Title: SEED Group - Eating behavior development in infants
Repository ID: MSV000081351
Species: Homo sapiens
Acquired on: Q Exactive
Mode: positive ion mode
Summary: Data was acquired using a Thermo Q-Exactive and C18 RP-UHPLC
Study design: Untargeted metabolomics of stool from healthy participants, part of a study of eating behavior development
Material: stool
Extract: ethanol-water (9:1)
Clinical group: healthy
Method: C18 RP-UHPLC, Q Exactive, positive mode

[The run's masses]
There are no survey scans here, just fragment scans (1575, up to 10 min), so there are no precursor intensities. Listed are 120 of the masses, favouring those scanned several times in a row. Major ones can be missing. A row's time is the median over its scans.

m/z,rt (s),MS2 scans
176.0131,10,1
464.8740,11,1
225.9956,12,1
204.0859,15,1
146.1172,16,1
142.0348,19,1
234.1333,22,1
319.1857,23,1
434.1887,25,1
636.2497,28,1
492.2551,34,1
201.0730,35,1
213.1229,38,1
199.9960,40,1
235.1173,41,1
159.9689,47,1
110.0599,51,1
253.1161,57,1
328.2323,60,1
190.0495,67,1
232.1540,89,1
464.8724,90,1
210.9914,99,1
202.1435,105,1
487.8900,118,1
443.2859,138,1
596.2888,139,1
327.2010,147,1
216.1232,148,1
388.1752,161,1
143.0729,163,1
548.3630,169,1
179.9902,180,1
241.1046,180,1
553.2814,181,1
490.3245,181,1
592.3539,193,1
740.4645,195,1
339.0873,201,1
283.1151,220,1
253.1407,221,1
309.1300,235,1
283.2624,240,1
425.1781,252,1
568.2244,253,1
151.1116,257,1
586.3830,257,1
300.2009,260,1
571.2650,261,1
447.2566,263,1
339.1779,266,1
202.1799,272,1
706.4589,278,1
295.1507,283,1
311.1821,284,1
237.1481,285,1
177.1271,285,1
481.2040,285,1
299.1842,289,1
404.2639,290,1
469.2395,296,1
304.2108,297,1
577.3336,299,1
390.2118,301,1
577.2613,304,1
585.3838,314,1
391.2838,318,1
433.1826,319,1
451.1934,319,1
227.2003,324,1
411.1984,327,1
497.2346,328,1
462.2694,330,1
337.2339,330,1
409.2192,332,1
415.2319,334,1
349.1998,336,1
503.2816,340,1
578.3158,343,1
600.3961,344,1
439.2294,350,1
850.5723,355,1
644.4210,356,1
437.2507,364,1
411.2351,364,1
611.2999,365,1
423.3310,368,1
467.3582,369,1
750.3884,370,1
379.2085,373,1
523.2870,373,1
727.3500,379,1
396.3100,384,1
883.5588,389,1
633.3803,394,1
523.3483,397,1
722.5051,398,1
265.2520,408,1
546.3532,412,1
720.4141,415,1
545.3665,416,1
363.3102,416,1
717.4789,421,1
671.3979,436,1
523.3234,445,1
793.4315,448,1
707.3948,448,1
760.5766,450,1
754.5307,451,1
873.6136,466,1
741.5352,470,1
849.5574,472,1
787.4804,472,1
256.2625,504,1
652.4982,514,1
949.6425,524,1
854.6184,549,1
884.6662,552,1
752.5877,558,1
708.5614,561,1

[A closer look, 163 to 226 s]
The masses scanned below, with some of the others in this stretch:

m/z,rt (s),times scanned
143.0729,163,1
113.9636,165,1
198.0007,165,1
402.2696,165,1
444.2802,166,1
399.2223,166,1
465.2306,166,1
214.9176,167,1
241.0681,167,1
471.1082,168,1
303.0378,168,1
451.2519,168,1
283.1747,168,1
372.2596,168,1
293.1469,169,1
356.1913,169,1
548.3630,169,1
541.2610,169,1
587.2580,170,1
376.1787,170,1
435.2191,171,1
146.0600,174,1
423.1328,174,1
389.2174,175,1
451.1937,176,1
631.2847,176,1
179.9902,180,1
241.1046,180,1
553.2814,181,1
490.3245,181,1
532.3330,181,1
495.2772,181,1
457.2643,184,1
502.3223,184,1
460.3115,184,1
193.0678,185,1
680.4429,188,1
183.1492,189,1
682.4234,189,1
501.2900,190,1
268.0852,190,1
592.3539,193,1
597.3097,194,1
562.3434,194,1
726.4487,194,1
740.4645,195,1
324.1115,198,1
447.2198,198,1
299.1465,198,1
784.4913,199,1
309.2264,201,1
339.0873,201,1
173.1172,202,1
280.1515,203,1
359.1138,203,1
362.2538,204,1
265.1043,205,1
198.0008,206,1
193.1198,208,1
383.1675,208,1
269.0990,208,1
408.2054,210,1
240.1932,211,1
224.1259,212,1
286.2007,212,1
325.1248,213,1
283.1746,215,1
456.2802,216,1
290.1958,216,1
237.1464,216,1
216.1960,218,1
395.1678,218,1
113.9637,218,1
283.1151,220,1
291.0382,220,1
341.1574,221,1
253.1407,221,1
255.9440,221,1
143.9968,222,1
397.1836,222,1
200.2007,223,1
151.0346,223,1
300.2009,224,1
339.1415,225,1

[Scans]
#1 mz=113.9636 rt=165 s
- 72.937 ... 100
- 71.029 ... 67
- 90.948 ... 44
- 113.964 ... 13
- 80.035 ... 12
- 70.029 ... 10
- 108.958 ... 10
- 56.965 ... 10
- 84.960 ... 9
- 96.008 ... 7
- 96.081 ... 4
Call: Reads as iron adduct ion (FeC2H4NO+). A better scan would help confirm this.

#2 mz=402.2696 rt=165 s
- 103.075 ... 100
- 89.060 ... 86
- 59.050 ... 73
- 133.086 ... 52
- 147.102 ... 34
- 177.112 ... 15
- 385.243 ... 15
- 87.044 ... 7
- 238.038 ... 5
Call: [M+NH4]+ of C17H36O9; best candidate, uncertain: COCCOCCOCCOCCOCCOCCOCCOCCO. Likely class: Organooxygen compounds.
Candidates for C17H36O9 [M+NH4]+, with the chance of each:
COCCOCCOCCOCCOCCOCCOCCOCCO 0.70
not listed 0.30
Peak formulas, by exact mass:
385.243: C17H37O9+ (NH3 lost)
177.112: C8H17O4+
147.102: C7H15O3+
103.075: C5H11O2+
89.060: C4H9O2+
87.044: C4H7O2+
59.050: C3H7O+

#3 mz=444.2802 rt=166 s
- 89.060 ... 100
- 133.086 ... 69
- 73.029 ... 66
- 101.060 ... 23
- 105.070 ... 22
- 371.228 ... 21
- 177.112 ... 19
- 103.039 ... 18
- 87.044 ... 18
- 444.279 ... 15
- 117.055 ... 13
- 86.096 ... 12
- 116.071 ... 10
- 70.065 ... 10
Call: Ion C19H42NO10+, likely [M+NH4]+ of C19H38O10; structure open.
Candidates for C19H38O10 [M+NH4]+, with the chance of each:
CCOC(=O)CCOCCOCCOCCOCCOCCOCCOCCO 0.43
OCCOCCOCCOCCOCCOCCOCCOCCOCC1CO1 0.05
not listed 0.52
Peak formulas, by exact mass:
444.279: precursor
371.228: C16H35O9+ (C3H7NO lost)
177.112: C8H17O4+
117.055: C5H9O3+
105.070: C8H9+
103.039: C4H7O3+
101.060: C5H9O2+
89.060: C4H9O2+
87.044: C4H7O2+
73.029: C3H5O2+

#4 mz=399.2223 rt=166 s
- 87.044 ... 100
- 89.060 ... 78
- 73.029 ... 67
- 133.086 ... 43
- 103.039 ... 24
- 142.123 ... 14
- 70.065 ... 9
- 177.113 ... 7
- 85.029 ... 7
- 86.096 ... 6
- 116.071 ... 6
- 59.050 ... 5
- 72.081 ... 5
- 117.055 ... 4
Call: Ion C17H35O10+, likely [M+H]+ of C17H34O10; structure open. Likely class: Carboxylic acids and derivatives.
Candidates for C17H34O10 [M+H]+, with the chance of each:
O=C(O)CCOCCOCCOCCOCCOCCOCCOCCO 0.17
COC(=O)COCCOCCOCCOCCOCCOCCOCCO 0.13
O=COCCOCCOCCOCCOCCOCCOCCOCCO (in silico) 0.12
not listed 0.58
Peak formulas, by exact mass:
177.113: C8H17O4+
103.039: C4H7O3+
89.060: C4H9O2+
87.044: C4H7O2+
85.029: C4H5O2+
73.029: C3H5O2+
59.050: C3H7O+

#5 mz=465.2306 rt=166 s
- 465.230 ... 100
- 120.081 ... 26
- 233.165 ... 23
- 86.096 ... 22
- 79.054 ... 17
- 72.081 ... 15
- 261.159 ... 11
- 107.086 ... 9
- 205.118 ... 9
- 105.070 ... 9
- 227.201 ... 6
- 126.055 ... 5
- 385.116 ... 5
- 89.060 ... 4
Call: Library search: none. No formula scored well. Low-mass fragments fit 126.055 C6H8NO2+, 120.081 C8H10N+, 107.086 C8H11+, 105.070 C8H9+, 89.060 C4H9O2+, 86.096 C5H12N+, 79.054 C6H7+, 72.081 C4H10N+.

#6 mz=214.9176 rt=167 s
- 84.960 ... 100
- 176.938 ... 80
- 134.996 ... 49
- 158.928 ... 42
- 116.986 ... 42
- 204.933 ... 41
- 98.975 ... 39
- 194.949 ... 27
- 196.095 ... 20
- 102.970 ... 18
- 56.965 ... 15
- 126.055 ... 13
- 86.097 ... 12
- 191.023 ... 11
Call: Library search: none. No formula scored well.

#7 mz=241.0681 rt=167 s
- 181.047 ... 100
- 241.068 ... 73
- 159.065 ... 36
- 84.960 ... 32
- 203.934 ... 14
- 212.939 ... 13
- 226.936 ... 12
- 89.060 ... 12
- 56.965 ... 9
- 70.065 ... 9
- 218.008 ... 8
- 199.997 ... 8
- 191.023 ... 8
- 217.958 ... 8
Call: [M+Na]+ of C9H14O6; best candidate, uncertain: triacetin, CC(=O)OCC(COC(C)=O)OC(C)=O.
Candidates for C9H14O6 [M+Na]+, with the chance of each:
triacetin, CC(=O)OCC(COC(C)=O)OC(C)=O 0.58
dimethyl 3-acetyloxypentanedioate, COC(=O)CC(CC(=O)OC)OC(C)=O 0.04
CC(=O)OCCC(O)C(=O)COC(C)=O (in silico) 0.03
not listed 0.35
Peak formulas, by exact mass:
241.068: precursor
181.047: C7H10NaO4+ (C2H4O2 lost)
159.065: C7H11O4+ (C2H3NaO2 lost)
89.060: C4H9O2+

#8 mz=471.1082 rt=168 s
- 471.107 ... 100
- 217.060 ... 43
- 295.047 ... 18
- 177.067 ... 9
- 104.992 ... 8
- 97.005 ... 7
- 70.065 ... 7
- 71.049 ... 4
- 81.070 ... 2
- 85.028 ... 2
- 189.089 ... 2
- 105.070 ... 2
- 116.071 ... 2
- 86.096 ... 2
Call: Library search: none. No formula scored well. Low-mass fragments fit 105.070 C8H9+, 85.028 C4H5O2+, 81.070 C6H9+, 71.049 C4H7O+, 70.065 C4H8N+.

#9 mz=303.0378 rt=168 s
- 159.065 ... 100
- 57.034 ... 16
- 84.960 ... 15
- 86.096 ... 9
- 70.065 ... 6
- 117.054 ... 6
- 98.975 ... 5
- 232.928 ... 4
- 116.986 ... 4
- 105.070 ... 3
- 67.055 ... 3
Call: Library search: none. Ranked ion formulas (unconfirmed): C10H12N2O7P+ 0.16; C11H12ClN2O6+ 0.12. Low-mass fragments fit 159.065 C7H11O4+, 117.054 C5H9O3+, 86.096 C5H12N+, 70.065 C4H8N+, 57.034 C3H5O+.

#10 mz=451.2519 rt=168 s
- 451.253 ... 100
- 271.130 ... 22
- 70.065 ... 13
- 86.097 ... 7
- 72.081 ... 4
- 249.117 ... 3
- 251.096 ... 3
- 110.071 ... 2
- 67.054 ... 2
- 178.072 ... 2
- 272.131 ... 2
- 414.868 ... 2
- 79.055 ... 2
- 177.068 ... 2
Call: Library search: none. No formula scored well. Low-mass fragments fit 110.071 C5H8N3+, 86.097 C5H12N+, 79.055 C6H7+, 72.081 C4H10N+, 70.065 C4H8N+, 67.054 C5H7+.

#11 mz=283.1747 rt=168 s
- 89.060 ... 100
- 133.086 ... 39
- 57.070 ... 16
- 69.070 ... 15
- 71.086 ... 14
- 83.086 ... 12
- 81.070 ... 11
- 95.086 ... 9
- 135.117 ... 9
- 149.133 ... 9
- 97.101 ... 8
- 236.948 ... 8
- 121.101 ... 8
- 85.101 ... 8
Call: [M+H]+ of C12H26O7; probably Hexaethylene glycol, OCCOCCOCCOCCOCCOCCO or a near isomer.
Candidates for C12H26O7 [M+H]+, with the chance of each:
Hexaethylene glycol, OCCOCCOCCOCCOCCOCCO 0.49
not listed 0.51
Peak formulas, by exact mass:
149.133: C11H17+
135.117: C10H15+
121.101: C9H13+
97.101: C7H13+
95.086: C7H11+
89.060: C4H9O2+
85.101: C6H13+
83.086: C6H11+
81.070: C6H9+
71.086: C5H11+
69.070: C5H9+
57.070: C4H9+

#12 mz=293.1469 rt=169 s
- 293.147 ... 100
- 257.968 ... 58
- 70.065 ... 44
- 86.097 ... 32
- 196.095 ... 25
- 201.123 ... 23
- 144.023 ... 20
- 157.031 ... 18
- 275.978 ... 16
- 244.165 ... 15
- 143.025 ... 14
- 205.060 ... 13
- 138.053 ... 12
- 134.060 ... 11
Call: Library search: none. No formula scored well. Low-mass fragments fit 86.097 C5H12N+, 70.065 C4H8N+.

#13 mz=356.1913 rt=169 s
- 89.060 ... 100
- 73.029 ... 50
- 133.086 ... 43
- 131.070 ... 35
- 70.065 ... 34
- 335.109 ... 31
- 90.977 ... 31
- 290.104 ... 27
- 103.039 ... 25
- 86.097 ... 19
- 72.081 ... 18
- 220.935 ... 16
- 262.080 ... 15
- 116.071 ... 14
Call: Best ion formula, uncertain: C14H30NO9+.
Peak formulas, by exact mass:
131.070: C6H11O3+
103.039: C4H7O3+
89.060: C4H9O2+
73.029: C3H5O2+

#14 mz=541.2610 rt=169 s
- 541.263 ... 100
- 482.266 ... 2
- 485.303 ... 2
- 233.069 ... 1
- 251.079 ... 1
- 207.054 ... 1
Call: Best ion formula, uncertain: C22H46KO12+. Another ion of the same compound would help confirm this.

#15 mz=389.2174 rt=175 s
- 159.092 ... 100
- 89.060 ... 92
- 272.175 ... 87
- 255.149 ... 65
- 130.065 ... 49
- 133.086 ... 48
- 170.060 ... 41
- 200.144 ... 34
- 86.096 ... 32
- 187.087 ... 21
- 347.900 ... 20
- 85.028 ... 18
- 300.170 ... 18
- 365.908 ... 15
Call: [M+H]+ of C20H28N4O4; a weak lead is CC(C)CC(NC(=O)C(N)Cc1c[nH]c2ccccc12)C(=O)NC(C)C(=O)O or something close to it.
Candidates for C20H28N4O4 [M+H]+, with the chance of each:
CC(C)CC(NC(=O)C(N)Cc1c[nH]c2ccccc12)C(=O)NC(C)C(=O)O 0.32
CCC(C)C(NC(=O)C(N)Cc1c[nH]c2ccccc12)C(=O)NC(C)C(=O)O 0.05
not listed 0.63
Peak formulas, by exact mass:
300.170: C17H22N3O2+ (C3H7NO2 lost)
272.175: C16H22N3O+
255.149: C16H19N2O+
200.144: C14H18N+
187.087: C11H11N2O+
170.060: C11H8NO+
159.092: C10H11N2+
130.065: C9H8N+
86.096: C5H12N+
85.028: C4H5O2+

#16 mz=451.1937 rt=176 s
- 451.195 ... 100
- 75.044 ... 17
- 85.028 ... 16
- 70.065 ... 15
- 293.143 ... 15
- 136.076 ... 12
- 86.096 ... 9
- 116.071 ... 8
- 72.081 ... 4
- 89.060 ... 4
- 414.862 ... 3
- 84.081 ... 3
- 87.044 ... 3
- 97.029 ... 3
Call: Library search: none. No formula scored well. Low-mass fragments fit 136.076 C8H10NO+, 116.071 C5H10NO2+, 97.029 C5H5O2+, 89.060 C4H9O2+, 87.044 C4H7O2+, 86.096 C5H12N+, 85.028 C4H5O2+, 84.081 C5H10N+, 75.044 C3H7O2+, 72.081 C4H10N+, 70.065 C4H8N+.

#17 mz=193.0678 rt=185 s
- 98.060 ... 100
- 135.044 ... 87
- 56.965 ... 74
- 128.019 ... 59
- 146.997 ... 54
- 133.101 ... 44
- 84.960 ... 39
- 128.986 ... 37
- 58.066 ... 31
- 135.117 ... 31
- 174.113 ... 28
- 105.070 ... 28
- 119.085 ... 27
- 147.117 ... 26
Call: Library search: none. No formula scored well. Low-mass fragments fit 119.085 C9H11+, 105.070 C8H9+, 98.060 C5H8NO+.

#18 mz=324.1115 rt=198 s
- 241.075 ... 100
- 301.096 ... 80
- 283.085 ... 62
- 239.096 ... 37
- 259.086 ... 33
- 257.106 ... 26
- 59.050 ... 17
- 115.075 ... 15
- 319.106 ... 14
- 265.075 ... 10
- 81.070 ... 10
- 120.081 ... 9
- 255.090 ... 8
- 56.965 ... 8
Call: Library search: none. No formula scored well. Low-mass fragments fit 120.081 C8H10N+, 115.075 C6H11O2+, 81.070 C6H9+, 59.050 C3H7O+.

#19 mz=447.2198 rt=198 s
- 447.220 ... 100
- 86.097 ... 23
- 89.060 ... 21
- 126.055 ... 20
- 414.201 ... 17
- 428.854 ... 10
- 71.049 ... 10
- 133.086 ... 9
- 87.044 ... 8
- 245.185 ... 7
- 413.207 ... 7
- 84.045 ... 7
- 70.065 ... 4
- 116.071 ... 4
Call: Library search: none. No formula scored well. Low-mass fragments fit 126.055 C6H8NO2+, 116.071 C5H10NO2+, 89.060 C4H9O2+, 87.044 C4H7O2+, 86.097 C5H12N+, 84.045 C4H6NO+, 71.049 C4H7O+, 70.065 C4H8N+.

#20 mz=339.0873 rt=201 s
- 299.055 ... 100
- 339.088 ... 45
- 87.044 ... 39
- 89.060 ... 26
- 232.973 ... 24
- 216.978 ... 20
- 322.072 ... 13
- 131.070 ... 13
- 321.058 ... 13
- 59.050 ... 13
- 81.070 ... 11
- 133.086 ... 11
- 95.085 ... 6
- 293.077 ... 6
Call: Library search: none. No formula scored well. Low-mass fragments fit 131.070 C6H11O3+, 95.085 C7H11+, 89.060 C4H9O2+, 87.044 C4H7O2+, 81.070 C6H9+, 59.050 C3H7O+.

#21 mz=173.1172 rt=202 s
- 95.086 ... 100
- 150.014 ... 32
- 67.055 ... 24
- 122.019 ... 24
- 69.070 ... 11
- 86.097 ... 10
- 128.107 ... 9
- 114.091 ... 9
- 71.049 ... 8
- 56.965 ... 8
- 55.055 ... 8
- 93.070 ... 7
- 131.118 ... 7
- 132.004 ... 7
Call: Ion C9H17O3+, likely [M+H]+ of C9H16O3; structure open.
Candidates for C9H16O3 [M+H]+, with the chance of each:
methyl 1-hydroxy-4-methylcyclohexane-1-carboxylate, COC(=O)C1(O)CCC(C)CC1 0.04
methyl 4-hydroxy-1-methylcyclohexane-1-carboxylate, COC(=O)C1(C)CCC(O)CC1 0.03
not listed 0.93
Peak formulas, by exact mass:
95.086: C7H11+ (C2H6O3 lost)
93.070: C7H9+
71.049: C4H7O+
69.070: C5H9+
67.055: C5H7+
55.055: C4H7+

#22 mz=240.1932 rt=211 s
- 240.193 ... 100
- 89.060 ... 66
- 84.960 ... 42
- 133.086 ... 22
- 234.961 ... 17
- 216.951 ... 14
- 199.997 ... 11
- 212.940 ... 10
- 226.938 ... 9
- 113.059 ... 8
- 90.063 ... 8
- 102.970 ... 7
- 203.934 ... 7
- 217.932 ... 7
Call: Best ion formula, uncertain: C12H27NNaO2+. Another ion of the same compound would help confirm this.

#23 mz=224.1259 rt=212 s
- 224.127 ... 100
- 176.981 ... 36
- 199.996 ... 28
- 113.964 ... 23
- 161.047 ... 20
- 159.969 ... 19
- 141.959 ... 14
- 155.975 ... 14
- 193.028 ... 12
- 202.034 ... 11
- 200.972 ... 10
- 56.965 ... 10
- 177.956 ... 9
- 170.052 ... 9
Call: Best ion formula, uncertain: C10H19NNaO3+. Another ion of the same compound would help confirm this. Some main peaks are unassigned, so the spectrum may be mixed.

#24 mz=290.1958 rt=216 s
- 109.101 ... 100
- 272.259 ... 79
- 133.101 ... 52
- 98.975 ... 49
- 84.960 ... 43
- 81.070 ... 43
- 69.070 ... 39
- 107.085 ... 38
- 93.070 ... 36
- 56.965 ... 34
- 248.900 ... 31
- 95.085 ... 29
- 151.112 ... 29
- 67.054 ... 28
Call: Best ion formula, uncertain: C14H28NO5+.
Peak formulas, by exact mass:
151.112: C10H15O+
109.101: C8H13+
107.085: C8H11+
95.085: C7H11+
93.070: C7H9+
81.070: C6H9+
69.070: C5H9+
67.054: C5H7+

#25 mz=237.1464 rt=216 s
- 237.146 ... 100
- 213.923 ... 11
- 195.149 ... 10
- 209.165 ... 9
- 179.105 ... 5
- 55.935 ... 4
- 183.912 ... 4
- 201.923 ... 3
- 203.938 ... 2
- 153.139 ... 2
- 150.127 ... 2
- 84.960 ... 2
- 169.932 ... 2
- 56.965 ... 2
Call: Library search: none. No formula scored well.

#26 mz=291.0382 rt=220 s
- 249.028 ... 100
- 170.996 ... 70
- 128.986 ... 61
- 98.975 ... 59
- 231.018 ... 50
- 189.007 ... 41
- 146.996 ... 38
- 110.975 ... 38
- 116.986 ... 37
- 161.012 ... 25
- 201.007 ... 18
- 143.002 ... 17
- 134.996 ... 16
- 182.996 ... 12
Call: Reads as calcium adduct ion (CaC9H15O8+).

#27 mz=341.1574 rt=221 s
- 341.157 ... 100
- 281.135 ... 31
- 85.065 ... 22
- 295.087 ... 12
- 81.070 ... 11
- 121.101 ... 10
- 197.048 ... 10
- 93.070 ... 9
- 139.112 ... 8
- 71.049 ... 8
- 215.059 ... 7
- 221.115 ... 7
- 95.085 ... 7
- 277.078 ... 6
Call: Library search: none. No formula scored well. Neutral losses: C2H4O2 to 281.135. Low-mass fragments fit 139.112 C9H15O+, 121.101 C9H13+, 95.085 C7H11+, 93.070 C7H9+, 85.065 C5H9O+, 81.070 C6H9+, 71.049 C4H7O+.

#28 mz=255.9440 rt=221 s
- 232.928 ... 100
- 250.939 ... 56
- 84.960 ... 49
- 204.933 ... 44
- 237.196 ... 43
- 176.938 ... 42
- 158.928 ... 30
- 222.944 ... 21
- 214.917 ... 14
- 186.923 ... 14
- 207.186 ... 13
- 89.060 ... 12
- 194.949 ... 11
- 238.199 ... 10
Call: Likely inorganic or metal-containing ion.

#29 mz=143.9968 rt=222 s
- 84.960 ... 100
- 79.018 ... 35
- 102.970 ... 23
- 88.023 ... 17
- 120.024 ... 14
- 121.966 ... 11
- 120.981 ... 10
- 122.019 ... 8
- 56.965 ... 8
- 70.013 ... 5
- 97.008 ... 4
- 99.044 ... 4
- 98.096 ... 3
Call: Likely inorganic or metal-containing ion. A better scan would help confirm this.

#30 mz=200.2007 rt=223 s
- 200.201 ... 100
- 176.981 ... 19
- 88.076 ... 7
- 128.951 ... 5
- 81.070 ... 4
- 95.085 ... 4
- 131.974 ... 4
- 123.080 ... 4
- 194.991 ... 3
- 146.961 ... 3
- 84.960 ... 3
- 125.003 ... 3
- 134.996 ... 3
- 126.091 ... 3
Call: Ion formula C12H26NO+; adduct and structure open.

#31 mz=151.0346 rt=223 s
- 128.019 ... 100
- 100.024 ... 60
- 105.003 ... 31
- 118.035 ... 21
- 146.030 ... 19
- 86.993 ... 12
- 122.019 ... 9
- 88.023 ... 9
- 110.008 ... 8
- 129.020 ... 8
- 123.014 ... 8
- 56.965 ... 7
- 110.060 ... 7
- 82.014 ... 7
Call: Reads as magnesium adduct ion (MgC5H7N2O2+). A better scan would help confirm this.

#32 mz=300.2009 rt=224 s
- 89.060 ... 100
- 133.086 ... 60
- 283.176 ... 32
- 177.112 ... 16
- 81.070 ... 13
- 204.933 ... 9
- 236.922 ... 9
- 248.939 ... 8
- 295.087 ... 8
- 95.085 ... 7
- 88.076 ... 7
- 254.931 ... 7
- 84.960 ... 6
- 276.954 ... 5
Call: [M+NH4]+ of C12H26O7; best candidate, uncertain: Hexaethylene glycol, OCCOCCOCCOCCOCCOCCO.
Candidates for C12H26O7 [M+NH4]+, with the chance of each:
Hexaethylene glycol, OCCOCCOCCOCCOCCOCCO 0.58
not listed 0.42
Peak formulas, by exact mass:
283.176: C12H27O7+ (NH3 lost)
95.085: C7H11+
89.060: C4H9O2+
81.070: C6H9+

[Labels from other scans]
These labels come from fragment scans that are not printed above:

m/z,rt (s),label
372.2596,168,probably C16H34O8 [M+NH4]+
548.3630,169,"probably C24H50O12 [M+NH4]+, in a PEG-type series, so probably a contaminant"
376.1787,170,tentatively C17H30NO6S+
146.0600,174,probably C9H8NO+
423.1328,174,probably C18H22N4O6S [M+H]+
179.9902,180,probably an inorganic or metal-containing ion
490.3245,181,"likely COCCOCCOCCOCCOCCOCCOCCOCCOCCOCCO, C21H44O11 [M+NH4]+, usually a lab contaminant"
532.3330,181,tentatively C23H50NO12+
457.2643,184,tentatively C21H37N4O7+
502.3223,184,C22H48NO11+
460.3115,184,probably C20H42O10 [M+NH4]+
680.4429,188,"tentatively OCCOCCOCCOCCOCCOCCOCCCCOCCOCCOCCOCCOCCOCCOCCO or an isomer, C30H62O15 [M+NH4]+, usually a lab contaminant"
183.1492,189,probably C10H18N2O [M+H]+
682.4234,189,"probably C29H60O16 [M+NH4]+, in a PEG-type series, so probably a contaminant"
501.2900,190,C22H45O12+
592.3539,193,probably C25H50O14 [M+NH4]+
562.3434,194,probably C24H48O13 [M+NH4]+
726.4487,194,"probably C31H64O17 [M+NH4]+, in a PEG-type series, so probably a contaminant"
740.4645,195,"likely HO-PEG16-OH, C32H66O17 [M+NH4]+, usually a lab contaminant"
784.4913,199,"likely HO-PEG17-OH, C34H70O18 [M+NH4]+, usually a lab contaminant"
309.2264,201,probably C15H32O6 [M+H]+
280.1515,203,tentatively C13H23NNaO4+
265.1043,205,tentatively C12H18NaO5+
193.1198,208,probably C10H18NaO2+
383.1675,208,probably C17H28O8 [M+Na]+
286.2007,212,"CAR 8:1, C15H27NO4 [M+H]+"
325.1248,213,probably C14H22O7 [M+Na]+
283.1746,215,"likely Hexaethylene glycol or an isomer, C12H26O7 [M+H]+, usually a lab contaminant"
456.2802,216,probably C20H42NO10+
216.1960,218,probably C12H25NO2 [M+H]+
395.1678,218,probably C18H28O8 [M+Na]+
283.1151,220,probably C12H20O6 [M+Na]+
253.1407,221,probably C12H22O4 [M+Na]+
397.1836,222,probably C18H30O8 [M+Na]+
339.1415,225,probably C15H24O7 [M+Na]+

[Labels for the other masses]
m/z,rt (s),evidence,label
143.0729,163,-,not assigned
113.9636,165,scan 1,probably an iron adduct ion
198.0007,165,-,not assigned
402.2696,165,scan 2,"tentatively COCCOCCOCCOCCOCCOCCOCCOCCO, C17H36O9 [M+NH4]+, usually a lab contaminant"
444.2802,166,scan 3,probably C19H38O10 [M+NH4]+
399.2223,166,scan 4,probably C17H34O10 [M+H]+
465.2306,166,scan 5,not assigned
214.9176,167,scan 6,not assigned
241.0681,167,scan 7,"tentatively triacetin, C9H14O6 [M+Na]+"
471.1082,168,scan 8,not assigned
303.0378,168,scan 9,not assigned
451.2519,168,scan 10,not assigned
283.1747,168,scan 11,"likely Hexaethylene glycol or an isomer, C12H26O7 [M+H]+, usually a lab contaminant"
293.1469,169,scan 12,not assigned
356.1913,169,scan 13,tentatively C14H30NO9+
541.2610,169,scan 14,tentatively C22H46KO12+
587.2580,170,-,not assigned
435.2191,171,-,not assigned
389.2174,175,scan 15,"tentatively CC(C)CC(NC(=O)C(N)Cc1c[nH]c2ccccc12)C(=O)NC(C)C(=O)O or an isomer, C20H28N4O4 [M+H]+"
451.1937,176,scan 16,not assigned
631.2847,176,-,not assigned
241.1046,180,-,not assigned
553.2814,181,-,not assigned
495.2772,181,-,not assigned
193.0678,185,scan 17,not assigned
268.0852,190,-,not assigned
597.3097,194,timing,probably [M+Na]+ of the molecule that gives 592.3539 (C25H50O14)
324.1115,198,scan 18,not assigned
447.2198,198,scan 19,not assigned
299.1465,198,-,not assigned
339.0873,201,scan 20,not assigned
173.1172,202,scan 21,probably C9H16O3 [M+H]+
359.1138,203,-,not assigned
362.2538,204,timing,probably [2M+NH4]+ of the molecule that gives 173.1172 (C9H16O3)
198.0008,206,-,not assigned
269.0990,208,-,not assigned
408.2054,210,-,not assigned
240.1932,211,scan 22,tentatively C12H27NNaO2+
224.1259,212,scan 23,tentatively C10H19NNaO3+ (the spectrum may be mixed)
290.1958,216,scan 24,tentatively C14H28NO5+
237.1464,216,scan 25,not assigned
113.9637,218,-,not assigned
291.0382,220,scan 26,probably a calcium adduct ion
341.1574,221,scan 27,not assigned
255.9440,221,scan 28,probably an inorganic or metal-containing ion
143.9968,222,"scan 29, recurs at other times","probably an inorganic or metal-containing ion (perhaps background, or a peak's tail)"
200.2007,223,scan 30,probably C12H26NO+
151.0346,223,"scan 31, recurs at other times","probably a magnesium adduct ion (perhaps background, or a peak's tail)"
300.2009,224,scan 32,"tentatively Hexaethylene glycol, C12H26O7 [M+NH4]+, usually a lab contaminant"

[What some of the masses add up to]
- At 193 s, 2 masses probably come from one molecule, C25H50O14: 592.3539 [M+NH4]+ and 597.3097 [M+Na]+.
- At 202 s, 2 masses probably come from one molecule, C9H16O3: 173.1172 [M+H]+ and 362.2538 [2M+NH4]+.